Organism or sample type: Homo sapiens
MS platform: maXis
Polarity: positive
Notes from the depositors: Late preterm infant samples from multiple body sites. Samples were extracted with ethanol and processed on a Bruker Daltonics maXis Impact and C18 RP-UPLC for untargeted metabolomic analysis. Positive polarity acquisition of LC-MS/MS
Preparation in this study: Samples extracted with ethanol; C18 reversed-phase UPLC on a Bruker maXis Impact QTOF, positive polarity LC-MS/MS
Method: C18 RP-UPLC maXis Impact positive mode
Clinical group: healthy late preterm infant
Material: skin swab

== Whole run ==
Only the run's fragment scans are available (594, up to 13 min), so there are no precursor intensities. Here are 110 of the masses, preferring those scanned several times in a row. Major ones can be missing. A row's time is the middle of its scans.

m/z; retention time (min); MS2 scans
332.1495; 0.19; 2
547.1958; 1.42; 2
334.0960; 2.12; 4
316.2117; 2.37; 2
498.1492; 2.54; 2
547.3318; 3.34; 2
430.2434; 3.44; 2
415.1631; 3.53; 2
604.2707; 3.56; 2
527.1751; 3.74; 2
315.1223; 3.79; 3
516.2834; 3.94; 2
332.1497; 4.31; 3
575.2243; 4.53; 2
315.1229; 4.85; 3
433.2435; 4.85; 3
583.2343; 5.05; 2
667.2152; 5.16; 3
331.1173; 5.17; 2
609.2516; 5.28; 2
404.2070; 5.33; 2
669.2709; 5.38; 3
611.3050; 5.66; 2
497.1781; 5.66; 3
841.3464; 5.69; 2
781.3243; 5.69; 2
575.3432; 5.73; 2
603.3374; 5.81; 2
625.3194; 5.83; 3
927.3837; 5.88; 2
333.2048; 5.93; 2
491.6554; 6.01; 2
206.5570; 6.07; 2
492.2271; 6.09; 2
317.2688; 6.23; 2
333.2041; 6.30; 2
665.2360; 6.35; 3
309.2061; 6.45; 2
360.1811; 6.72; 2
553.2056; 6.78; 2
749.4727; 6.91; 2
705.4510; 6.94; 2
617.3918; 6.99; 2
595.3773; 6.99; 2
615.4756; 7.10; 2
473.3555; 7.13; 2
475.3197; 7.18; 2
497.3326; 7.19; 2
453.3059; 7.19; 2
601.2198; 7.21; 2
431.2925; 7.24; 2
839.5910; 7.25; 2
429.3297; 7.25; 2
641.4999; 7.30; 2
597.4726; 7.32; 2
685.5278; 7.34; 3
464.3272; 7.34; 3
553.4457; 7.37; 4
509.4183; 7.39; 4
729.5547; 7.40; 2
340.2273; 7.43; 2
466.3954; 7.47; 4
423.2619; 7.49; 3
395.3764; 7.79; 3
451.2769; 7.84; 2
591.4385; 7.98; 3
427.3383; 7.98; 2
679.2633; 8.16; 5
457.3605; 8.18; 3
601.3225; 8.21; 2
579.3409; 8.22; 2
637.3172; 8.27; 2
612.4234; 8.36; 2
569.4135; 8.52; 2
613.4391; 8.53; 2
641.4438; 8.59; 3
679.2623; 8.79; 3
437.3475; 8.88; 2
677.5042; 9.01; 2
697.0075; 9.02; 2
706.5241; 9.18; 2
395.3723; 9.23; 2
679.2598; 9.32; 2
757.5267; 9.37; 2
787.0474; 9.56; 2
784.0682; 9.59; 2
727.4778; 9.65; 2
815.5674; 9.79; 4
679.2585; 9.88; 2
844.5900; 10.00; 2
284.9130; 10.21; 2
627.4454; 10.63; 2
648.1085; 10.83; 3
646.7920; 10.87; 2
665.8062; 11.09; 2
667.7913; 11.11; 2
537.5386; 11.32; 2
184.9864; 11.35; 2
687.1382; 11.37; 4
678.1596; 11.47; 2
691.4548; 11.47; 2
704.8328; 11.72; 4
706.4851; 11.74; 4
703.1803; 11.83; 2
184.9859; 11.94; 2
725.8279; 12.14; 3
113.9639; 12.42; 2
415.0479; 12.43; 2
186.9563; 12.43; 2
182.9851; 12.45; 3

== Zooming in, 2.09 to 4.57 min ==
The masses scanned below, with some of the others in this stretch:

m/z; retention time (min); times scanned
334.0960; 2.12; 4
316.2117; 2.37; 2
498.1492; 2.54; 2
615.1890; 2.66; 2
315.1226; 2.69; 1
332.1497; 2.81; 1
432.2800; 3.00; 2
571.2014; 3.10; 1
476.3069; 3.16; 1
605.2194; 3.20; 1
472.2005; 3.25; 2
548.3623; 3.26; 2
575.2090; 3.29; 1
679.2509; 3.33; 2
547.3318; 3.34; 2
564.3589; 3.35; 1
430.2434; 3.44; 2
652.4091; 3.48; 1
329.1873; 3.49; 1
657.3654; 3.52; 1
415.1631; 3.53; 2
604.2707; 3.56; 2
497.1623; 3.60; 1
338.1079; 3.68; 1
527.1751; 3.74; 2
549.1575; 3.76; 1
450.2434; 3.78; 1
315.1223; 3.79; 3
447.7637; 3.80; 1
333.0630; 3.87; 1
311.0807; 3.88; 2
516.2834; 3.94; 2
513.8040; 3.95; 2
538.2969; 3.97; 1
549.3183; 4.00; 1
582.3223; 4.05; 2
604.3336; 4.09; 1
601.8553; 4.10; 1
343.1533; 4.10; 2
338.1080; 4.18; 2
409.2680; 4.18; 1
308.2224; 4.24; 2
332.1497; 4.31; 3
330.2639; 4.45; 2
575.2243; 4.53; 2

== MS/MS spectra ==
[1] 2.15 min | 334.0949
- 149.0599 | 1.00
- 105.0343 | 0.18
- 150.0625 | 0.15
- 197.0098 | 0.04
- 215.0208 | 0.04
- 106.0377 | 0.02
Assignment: No confident formula. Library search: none.

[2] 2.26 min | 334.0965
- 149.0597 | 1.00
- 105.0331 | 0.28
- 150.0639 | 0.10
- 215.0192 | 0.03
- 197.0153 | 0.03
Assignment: No confident formula. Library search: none.

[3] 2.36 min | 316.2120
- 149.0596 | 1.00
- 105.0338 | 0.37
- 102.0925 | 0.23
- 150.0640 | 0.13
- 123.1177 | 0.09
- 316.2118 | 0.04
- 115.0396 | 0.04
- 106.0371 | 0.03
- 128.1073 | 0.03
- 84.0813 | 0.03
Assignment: Likely formula C16H29NO5 ([M+H]+, ion C16H30NO5+). This scan alone may not settle the call.
Candidates for C16H29NO5 [M+H]+, with the chance of each:
  COC(=O)CCC(=O)OCCN1C(C)(C)CC(O)CC1(C)C, p=0.09
  CC1(C)CC(OC(=O)CCCC(=O)O)CC(C)(C)N1CCO (in silico), p=0.03
  none of these, p=0.88
Peak formulas, by exact mass:
  316.2118 = C16H30NO5+ (precursor)
  149.0596 = C9H9O2+
  123.1177 = C9H15+ (loss of C7H15NO5)
  105.0338 = C7H5O+
  102.0925 = C5H12NO+

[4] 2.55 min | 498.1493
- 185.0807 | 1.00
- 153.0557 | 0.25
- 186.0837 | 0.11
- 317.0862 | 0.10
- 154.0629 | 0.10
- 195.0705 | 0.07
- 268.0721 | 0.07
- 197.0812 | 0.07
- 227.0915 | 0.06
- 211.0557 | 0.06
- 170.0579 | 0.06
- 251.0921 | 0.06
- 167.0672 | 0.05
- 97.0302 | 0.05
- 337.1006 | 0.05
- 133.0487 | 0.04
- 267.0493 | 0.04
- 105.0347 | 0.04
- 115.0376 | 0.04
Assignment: Best ion formula, uncertain: C19H29N3NaO9S+. This ion alone may not settle the call.
Peak formulas, by exact mass:
  197.0812 = C10H13O4+
  195.0705 = C7H15O4S+
  153.0557 = C8H9O3+
  133.0487 = C5H9O4+
  97.0302 = C5H5O2+

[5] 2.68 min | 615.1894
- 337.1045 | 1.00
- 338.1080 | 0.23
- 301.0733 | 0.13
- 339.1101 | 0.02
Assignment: Ranked ion formulas (unconfirmed): C27H35O16+ 0.23; C34H31O11+ 0.09. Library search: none.

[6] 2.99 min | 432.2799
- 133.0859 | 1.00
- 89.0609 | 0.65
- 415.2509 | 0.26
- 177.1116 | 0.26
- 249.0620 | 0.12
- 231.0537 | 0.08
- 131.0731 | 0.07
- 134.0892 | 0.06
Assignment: Likely Nonaethylene glycol, OCCOCCOCCOCCOCCOCCOCCOCCOCCO (C18H38O10, [M+NH4]+). Likely class: Organooxygen compounds.
Candidates for C18H38O10 [M+NH4]+, with the chance of each:
  Nonaethylene glycol, OCCOCCOCCOCCOCCOCCOCCOCCOCCO, p=0.86
  none of these, p=0.14
Peak formulas, by exact mass:
  415.2509 = C18H39O10+ (loss of NH3)
  177.1116 = C8H17O4+ from *CCOCCOCCOCCO
  133.0859 = C6H13O3+ from *CCOCCOCCO
  89.0609 = C4H9O2+ from *CCOCCO

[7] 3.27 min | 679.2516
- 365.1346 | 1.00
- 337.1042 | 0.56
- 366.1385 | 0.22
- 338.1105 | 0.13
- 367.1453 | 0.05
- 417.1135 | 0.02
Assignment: Best ion formula, uncertain: C38H40NaO10+. This ion alone may not settle the call.

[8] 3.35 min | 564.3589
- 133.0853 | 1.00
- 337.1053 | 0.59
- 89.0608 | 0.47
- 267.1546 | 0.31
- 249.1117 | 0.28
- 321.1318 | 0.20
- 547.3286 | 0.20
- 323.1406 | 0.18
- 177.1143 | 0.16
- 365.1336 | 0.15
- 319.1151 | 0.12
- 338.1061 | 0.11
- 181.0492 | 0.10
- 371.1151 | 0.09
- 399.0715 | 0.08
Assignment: Likely dodecaethylene glycol, OCCOCCOCCOCCOCCOCCOCCOCCOCCOCCOCCOCCO (C24H50O13, [M+NH4]+). Likely class: Organooxygen compounds.
Candidates for C24H50O13 [M+NH4]+, with the chance of each:
  dodecaethylene glycol, OCCOCCOCCOCCOCCOCCOCCOCCOCCOCCOCCOCCO, p=0.71
  none of these, p=0.29
Peak formulas, by exact mass:
  547.3286 = C24H51O13+ (loss of NH3)
  365.1336 = C11H25O13+ (loss of C13H29N)
  249.1117 = C14H17O4+
  181.0492 = C9H9O4+
  133.0853 = C6H13O3+ from *CCOCCOCCO
  89.0608 = C4H9O2+ from *CCOCCO

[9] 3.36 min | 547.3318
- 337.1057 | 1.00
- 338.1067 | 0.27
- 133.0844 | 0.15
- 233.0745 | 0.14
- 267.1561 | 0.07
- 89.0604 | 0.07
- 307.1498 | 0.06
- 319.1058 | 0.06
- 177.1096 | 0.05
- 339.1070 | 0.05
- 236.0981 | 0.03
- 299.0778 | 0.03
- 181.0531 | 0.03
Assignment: Appears at about the same time as scan 8, and the two masses fit one molecule, C24H50O13, as [M+NH4]+ there and [M+H]+ here. So this ion is probably C24H51O13+.

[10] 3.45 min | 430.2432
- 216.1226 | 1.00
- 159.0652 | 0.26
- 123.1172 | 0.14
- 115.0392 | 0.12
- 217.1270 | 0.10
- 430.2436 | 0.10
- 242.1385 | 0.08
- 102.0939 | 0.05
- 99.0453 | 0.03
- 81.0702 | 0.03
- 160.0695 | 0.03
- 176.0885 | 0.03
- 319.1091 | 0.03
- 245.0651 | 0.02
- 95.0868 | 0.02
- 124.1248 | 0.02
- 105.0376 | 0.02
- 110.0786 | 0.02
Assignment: Likely COC(=O)CCC(=O)OCCN1C(C)(C)CC(OC(=O)CCC(=O)OC)CC1(C)C (C21H35NO8, [M+H]+). Likely class: Carboxylic acids and derivatives.
Candidates for C21H35NO8 [M+H]+, with the chance of each:
  COC(=O)CCC(=O)OCCN1C(C)(C)CC(OC(=O)CCC(=O)OC)CC1(C)C, p=0.78
  none of these, p=0.22
Peak formulas, by exact mass:
  430.2436 = C21H36NO8+ (precursor)
  242.1385 = C12H20NO4+ (loss of C9H16O4)
  216.1226 = C10H18NO4+
  159.0652 = C7H11O4+ from *CCOC(=O)CCC(=O)OC
  123.1172 = C9H15+
  115.0392 = C5H7O3+ from *C(=O)CCC(=O)OC

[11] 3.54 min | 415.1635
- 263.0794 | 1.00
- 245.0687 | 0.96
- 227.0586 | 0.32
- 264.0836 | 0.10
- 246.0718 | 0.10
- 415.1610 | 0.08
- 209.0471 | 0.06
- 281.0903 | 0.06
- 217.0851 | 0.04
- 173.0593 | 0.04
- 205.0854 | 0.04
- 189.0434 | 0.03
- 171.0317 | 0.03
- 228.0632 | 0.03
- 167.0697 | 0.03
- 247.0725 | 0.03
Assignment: Best ion formula, uncertain: C19H27O10+. Possibly formed in the source.
Peak formulas, by exact mass:
  415.1610 = C19H27O10+ (precursor)
  281.0903 = C10H17O9+ (loss of C9H10O)
  263.0794 = C10H15O8+ (loss of C9H12O2)
  245.0687 = C10H13O7+ (loss of C9H14O3)
  217.0851 = C13H13O3+ (loss of C6H14O7)
  209.0471 = C10H9O5+
  173.0593 = C11H9O2+

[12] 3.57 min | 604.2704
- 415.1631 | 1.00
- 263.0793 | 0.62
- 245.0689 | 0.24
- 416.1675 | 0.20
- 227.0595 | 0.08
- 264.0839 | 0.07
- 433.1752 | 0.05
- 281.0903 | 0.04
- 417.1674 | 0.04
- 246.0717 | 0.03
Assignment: Best ion formula, uncertain: C30H39N5NaO7+. This ion alone may not settle the call.

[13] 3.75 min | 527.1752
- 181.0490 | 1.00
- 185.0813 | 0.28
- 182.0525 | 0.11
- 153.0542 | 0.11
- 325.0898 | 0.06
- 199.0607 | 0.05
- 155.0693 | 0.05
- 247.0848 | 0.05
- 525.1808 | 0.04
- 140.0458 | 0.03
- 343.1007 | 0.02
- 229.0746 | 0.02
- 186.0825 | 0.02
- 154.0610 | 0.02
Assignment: [M+H]+ of C24H30O13; a weak lead is COc1cc(C(=O)OCC2OC(Oc3cc(OC)c(OC)c(OC)c3)C(O)C(O)C2O)cc(OC)c1O or something close to it. Likely class: Tannins.
Candidates for C24H30O13 [M+H]+, with the chance of each:
  COc1cc(C(=O)OCC2OC(Oc3cc(OC)c(OC)c(OC)c3)C(O)C(O)C2O)cc(OC)c1O, p=0.12
  COc1cc(OC)c(OC2OC(COC(=O)c3cc(OC)c(O)c(OC)c3)C(O)C(O)C2O)c(OC)c1 (in silico), p=0.04
  none of these, p=0.84
Peak formulas, by exact mass:
  325.0898 = C15H17O8+
  199.0607 = C9H11O5+
  185.0813 = C9H13O4+
  181.0490 = C9H9O4+
  155.0693 = C8H11O3+
  153.0542 = C8H9O3+

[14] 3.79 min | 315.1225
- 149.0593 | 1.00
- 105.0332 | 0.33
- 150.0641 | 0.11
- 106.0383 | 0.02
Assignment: Tentatively Diethylene glycol dibenzoate, O=C(OCCOCCOC(=O)c1ccccc1)c1ccccc1 (C18H18O5, [M+H]+).
Candidates for C18H18O5 [M+H]+, with the chance of each:
  Diethylene glycol dibenzoate, O=C(OCCOCCOC(=O)c1ccccc1)c1ccccc1, p=0.56
  none of these, p=0.44
Peak formulas, by exact mass:
  149.0593 = C9H9O2+ (loss of C9H10O3)
  105.0332 = C7H5O+

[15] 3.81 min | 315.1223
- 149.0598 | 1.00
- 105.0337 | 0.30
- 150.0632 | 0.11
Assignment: Tentatively Diethylene glycol dibenzoate, O=C(OCCOCCOC(=O)c1ccccc1)c1ccccc1 (C18H18O5, [M+H]+).
Candidates for C18H18O5 [M+H]+, with the chance of each:
  Diethylene glycol dibenzoate, O=C(OCCOCCOC(=O)c1ccccc1)c1ccccc1, p=0.56
  none of these, p=0.44
Peak formulas, by exact mass:
  149.0598 = C9H9O2+ (loss of C9H10O3)
  105.0337 = C7H5O+

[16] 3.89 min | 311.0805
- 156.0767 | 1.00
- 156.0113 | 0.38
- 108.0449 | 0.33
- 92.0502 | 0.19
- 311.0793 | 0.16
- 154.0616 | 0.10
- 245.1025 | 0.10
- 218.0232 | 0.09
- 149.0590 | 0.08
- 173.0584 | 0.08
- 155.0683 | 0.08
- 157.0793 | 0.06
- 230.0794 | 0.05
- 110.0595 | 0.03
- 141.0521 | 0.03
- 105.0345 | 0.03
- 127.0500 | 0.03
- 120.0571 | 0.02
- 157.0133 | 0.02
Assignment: Likely Sulfadimethoxine, COc1cc(NS(=O)(=O)c2ccc(N)cc2)nc(OC)n1 (C12H14N4O4S, [M+H]+). Likely class: Benzene and substituted derivatives.
Candidates for C12H14N4O4S [M+H]+, with the chance of each:
  Sulfadimethoxine, COc1cc(NS(=O)(=O)c2ccc(N)cc2)nc(OC)n1, p=0.79
  sulphamoprine, COc1cc(OC)nc(NS(=O)(=O)c2ccc(N)cc2)n1, p=0.09
  Sulfadoxine, COc1ncnc(NS(=O)(=O)c2ccc(N)cc2)c1OC, p=0.05
  none of these, p=0.07
Peak formulas, by exact mass:
  311.0793 = C12H15N4O4S+ (precursor)
  245.1025 = C12H13N4O2+ (loss of H2O2S)
  218.0232 = C6H8N3O4S+ from *S(=O)(=O)Nc1cc(OC)nc(OC)n1
  156.0767 = C6H10N3O2+ from *Nc1cc(OC)nc(OC)n1
  156.0113 = C6H6NO2S+ from *S(=O)(=O)c1ccc(N)cc1
  154.0616 = C6H8N3O2+ from *Nc1cc(OC)nc(OC)n1
  149.0590 = C9H9O2+ (loss of C3H6N4O2S)
  108.0449 = C6H6NO+
  92.0502 = C6H6N+ from *c1ccc(N)cc1

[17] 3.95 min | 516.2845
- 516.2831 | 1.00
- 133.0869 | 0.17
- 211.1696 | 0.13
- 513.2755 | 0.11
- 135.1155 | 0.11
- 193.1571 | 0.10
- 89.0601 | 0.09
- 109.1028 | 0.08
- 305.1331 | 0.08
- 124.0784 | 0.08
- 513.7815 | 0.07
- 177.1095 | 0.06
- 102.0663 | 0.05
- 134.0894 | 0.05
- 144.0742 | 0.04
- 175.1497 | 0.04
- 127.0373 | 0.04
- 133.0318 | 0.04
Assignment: Small ions: 109.1028 C8H13+, 89.0601 C4H9O2+. Often a marker: 89.0601 (polyethylene glycol unit); isomers are possible. No confident formula. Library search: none.

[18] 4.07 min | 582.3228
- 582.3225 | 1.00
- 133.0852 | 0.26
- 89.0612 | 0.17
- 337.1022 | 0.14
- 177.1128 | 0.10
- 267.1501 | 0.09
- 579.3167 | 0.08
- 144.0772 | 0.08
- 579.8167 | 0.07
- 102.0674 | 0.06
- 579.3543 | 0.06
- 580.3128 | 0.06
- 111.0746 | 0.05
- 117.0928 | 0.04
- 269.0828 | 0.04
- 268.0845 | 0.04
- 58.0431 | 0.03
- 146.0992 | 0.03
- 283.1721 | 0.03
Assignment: Small ions: 117.0928 C6H13O2+, 89.0612 C4H9O2+. Often a marker: 89.0612 (polyethylene glycol unit); isomers are possible. No confident formula. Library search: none.

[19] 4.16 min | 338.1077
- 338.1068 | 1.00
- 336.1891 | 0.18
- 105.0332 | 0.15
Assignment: Best ion formula, uncertain: C18H18NaO5+. The selected precursor is its M+1 isotope peak.

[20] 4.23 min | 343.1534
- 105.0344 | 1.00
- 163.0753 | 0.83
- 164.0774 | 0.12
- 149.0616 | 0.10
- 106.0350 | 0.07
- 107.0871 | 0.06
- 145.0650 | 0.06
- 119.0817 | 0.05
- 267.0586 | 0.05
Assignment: Tentatively Di(propylene glycol) dibenzoate, CC(COCC(C)OC(=O)c1ccccc1)OC(=O)c1ccccc1 (C20H22O5, [M+H]+). Likely class: Benzene and substituted derivatives.
Candidates for C20H22O5 [M+H]+, with the chance of each:
  Di(propylene glycol) dibenzoate, CC(COCC(C)OC(=O)c1ccccc1)OC(=O)c1ccccc1, p=0.60
  2-(2-benzoyloxypropoxy)propyl benzoate, CC(COC(=O)c1ccccc1)OCC(C)OC(=O)c1ccccc1, p=0.11
  3-(3-benzoyloxypropoxy)propyl benzoate, O=C(OCCCOCCCOC(=O)c1ccccc1)c1ccccc1, p=0.10
  2-(1-benzoyloxypropan-2-yloxy)propyl benzoate, CC(COC(=O)c1ccccc1)OC(C)COC(=O)c1ccccc1, p=0.09
  none of these, p=0.10
Peak formulas, by exact mass:
  163.0753 = C10H11O2+ (loss of C10H12O3)
  149.0616 = C9H9O2+ (loss of C11H14O3)
  145.0650 = C10H9O+ (loss of C10H14O4)
  107.0871 = C8H11+
  105.0344 = C7H5O+

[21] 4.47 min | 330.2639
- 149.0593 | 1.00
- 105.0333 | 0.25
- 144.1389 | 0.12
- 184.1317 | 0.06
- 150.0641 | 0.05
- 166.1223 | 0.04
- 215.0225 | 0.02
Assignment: Best ion formula, uncertain: C18H36NO4+.
Peak formulas, by exact mass:
  184.1317 = C10H18NO2+ (loss of C8H18O2)
  166.1223 = C10H16NO+
  149.0593 = C9H9O2+
  144.1389 = C8H18NO+ (loss of C10H18O3)
  105.0333 = C7H5O+

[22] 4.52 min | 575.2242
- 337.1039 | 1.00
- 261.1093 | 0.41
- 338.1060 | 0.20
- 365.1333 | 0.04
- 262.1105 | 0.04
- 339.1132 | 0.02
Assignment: Best ion formula, uncertain: C31H36NaO9+.
Peak formulas, by exact mass:
  261.1093 = C13H18NaO4+

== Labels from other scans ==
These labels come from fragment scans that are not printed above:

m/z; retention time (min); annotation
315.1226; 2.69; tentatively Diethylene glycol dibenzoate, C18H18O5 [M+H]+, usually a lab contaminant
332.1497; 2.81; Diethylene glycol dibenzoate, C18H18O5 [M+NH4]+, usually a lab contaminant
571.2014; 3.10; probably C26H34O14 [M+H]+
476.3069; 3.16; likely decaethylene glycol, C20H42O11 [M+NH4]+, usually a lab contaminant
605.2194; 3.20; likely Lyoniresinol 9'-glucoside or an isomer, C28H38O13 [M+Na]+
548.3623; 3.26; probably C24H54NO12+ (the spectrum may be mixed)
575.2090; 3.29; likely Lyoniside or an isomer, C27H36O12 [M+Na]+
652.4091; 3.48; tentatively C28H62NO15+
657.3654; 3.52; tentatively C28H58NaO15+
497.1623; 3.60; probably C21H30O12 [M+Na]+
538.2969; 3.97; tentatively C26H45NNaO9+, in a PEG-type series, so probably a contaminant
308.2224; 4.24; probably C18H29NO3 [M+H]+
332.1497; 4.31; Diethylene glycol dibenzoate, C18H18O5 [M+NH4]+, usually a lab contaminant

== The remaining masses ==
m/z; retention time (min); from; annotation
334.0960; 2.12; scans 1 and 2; not assigned
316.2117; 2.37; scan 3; probably C16H29NO5 [M+H]+
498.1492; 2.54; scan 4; tentatively C19H29N3NaO9S+
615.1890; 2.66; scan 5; not assigned
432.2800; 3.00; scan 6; likely Nonaethylene glycol, C18H38O10 [M+NH4]+, usually a lab contaminant
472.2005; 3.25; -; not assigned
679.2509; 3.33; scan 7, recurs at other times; tentatively C38H40NaO10+ (perhaps background, or a peak's tail)
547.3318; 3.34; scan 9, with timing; probably [M+H]+ of the molecule that gives 564.3589 (likely dodecaethylene glycol), usually a lab contaminant
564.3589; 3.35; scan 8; likely dodecaethylene glycol, C24H50O13 [M+NH4]+, usually a lab contaminant
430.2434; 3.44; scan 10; likely COC(=O)CCC(=O)OCCN1C(C)(C)CC(OC(=O)CCC(=O)OC)CC1(C)C, C21H35NO8 [M+H]+, usually a lab contaminant
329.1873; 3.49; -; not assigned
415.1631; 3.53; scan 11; tentatively C19H27O10+
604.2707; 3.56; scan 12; tentatively C30H39N5NaO7+
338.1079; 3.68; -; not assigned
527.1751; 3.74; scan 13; tentatively COc1cc(C(=O)OCC2OC(Oc3cc(OC)c(OC)c(OC)c3)C(O)C(O)C2O)cc(OC)c1O or an isomer, C24H30O13 [M+H]+
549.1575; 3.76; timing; probably [M+Na]+ of the molecule that gives 527.1751 (C24H30O13)
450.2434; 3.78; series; likely a PEG-type polymer or detergent, in a series 44.026 Da apart in neutral mass
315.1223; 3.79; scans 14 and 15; tentatively Diethylene glycol dibenzoate, C18H18O5 [M+H]+, usually a lab contaminant
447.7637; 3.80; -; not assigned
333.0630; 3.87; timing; probably [M+Na]+ of the molecule that gives 311.0807 (likely Sulfadimethoxine), often an added standard
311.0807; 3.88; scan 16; likely Sulfadimethoxine, C12H14N4O4S [M+H]+, often an added standard
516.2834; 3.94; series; likely a PEG-type polymer or detergent, in a series 44.026 Da apart in neutral mass
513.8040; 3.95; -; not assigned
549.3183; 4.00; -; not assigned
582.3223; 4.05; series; likely a PEG-type polymer or detergent, in a series 44.026 Da apart in neutral mass
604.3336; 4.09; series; likely a PEG-type polymer or detergent, in a series 44.026 Da apart in neutral mass
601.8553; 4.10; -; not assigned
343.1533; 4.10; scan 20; tentatively Di(propylene glycol) dibenzoate, C20H22O5 [M+H]+, usually a lab contaminant
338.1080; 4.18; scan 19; perhaps an isotope peak of C18H18NaO5+
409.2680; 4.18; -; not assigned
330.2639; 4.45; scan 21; tentatively C18H36NO4+
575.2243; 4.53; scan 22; tentatively C31H36NaO9+

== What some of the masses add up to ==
- At 3.35 min, 2 masses probably come from one molecule, likely dodecaethylene glycol (C24H50O13), usually a lab contaminant: 564.3589 [M+NH4]+ and 547.3318 [M+H]+.
- At 3.74 min, 2 masses probably come from one molecule, tentatively COc1cc(C(=O)OCC2OC(Oc3cc(OC)c(OC)c(OC)c3)C(O)C(O)C2O)cc(OC)c1O or an isomer (C24H30O13): 527.1751 [M+H]+ and 549.1575 [M+Na]+.
- At 3.88 min, 2 masses probably come from one molecule, likely Sulfadimethoxine (C12H14N4O4S), often an added standard: 311.0807 [M+H]+ and 333.0630 [M+Na]+.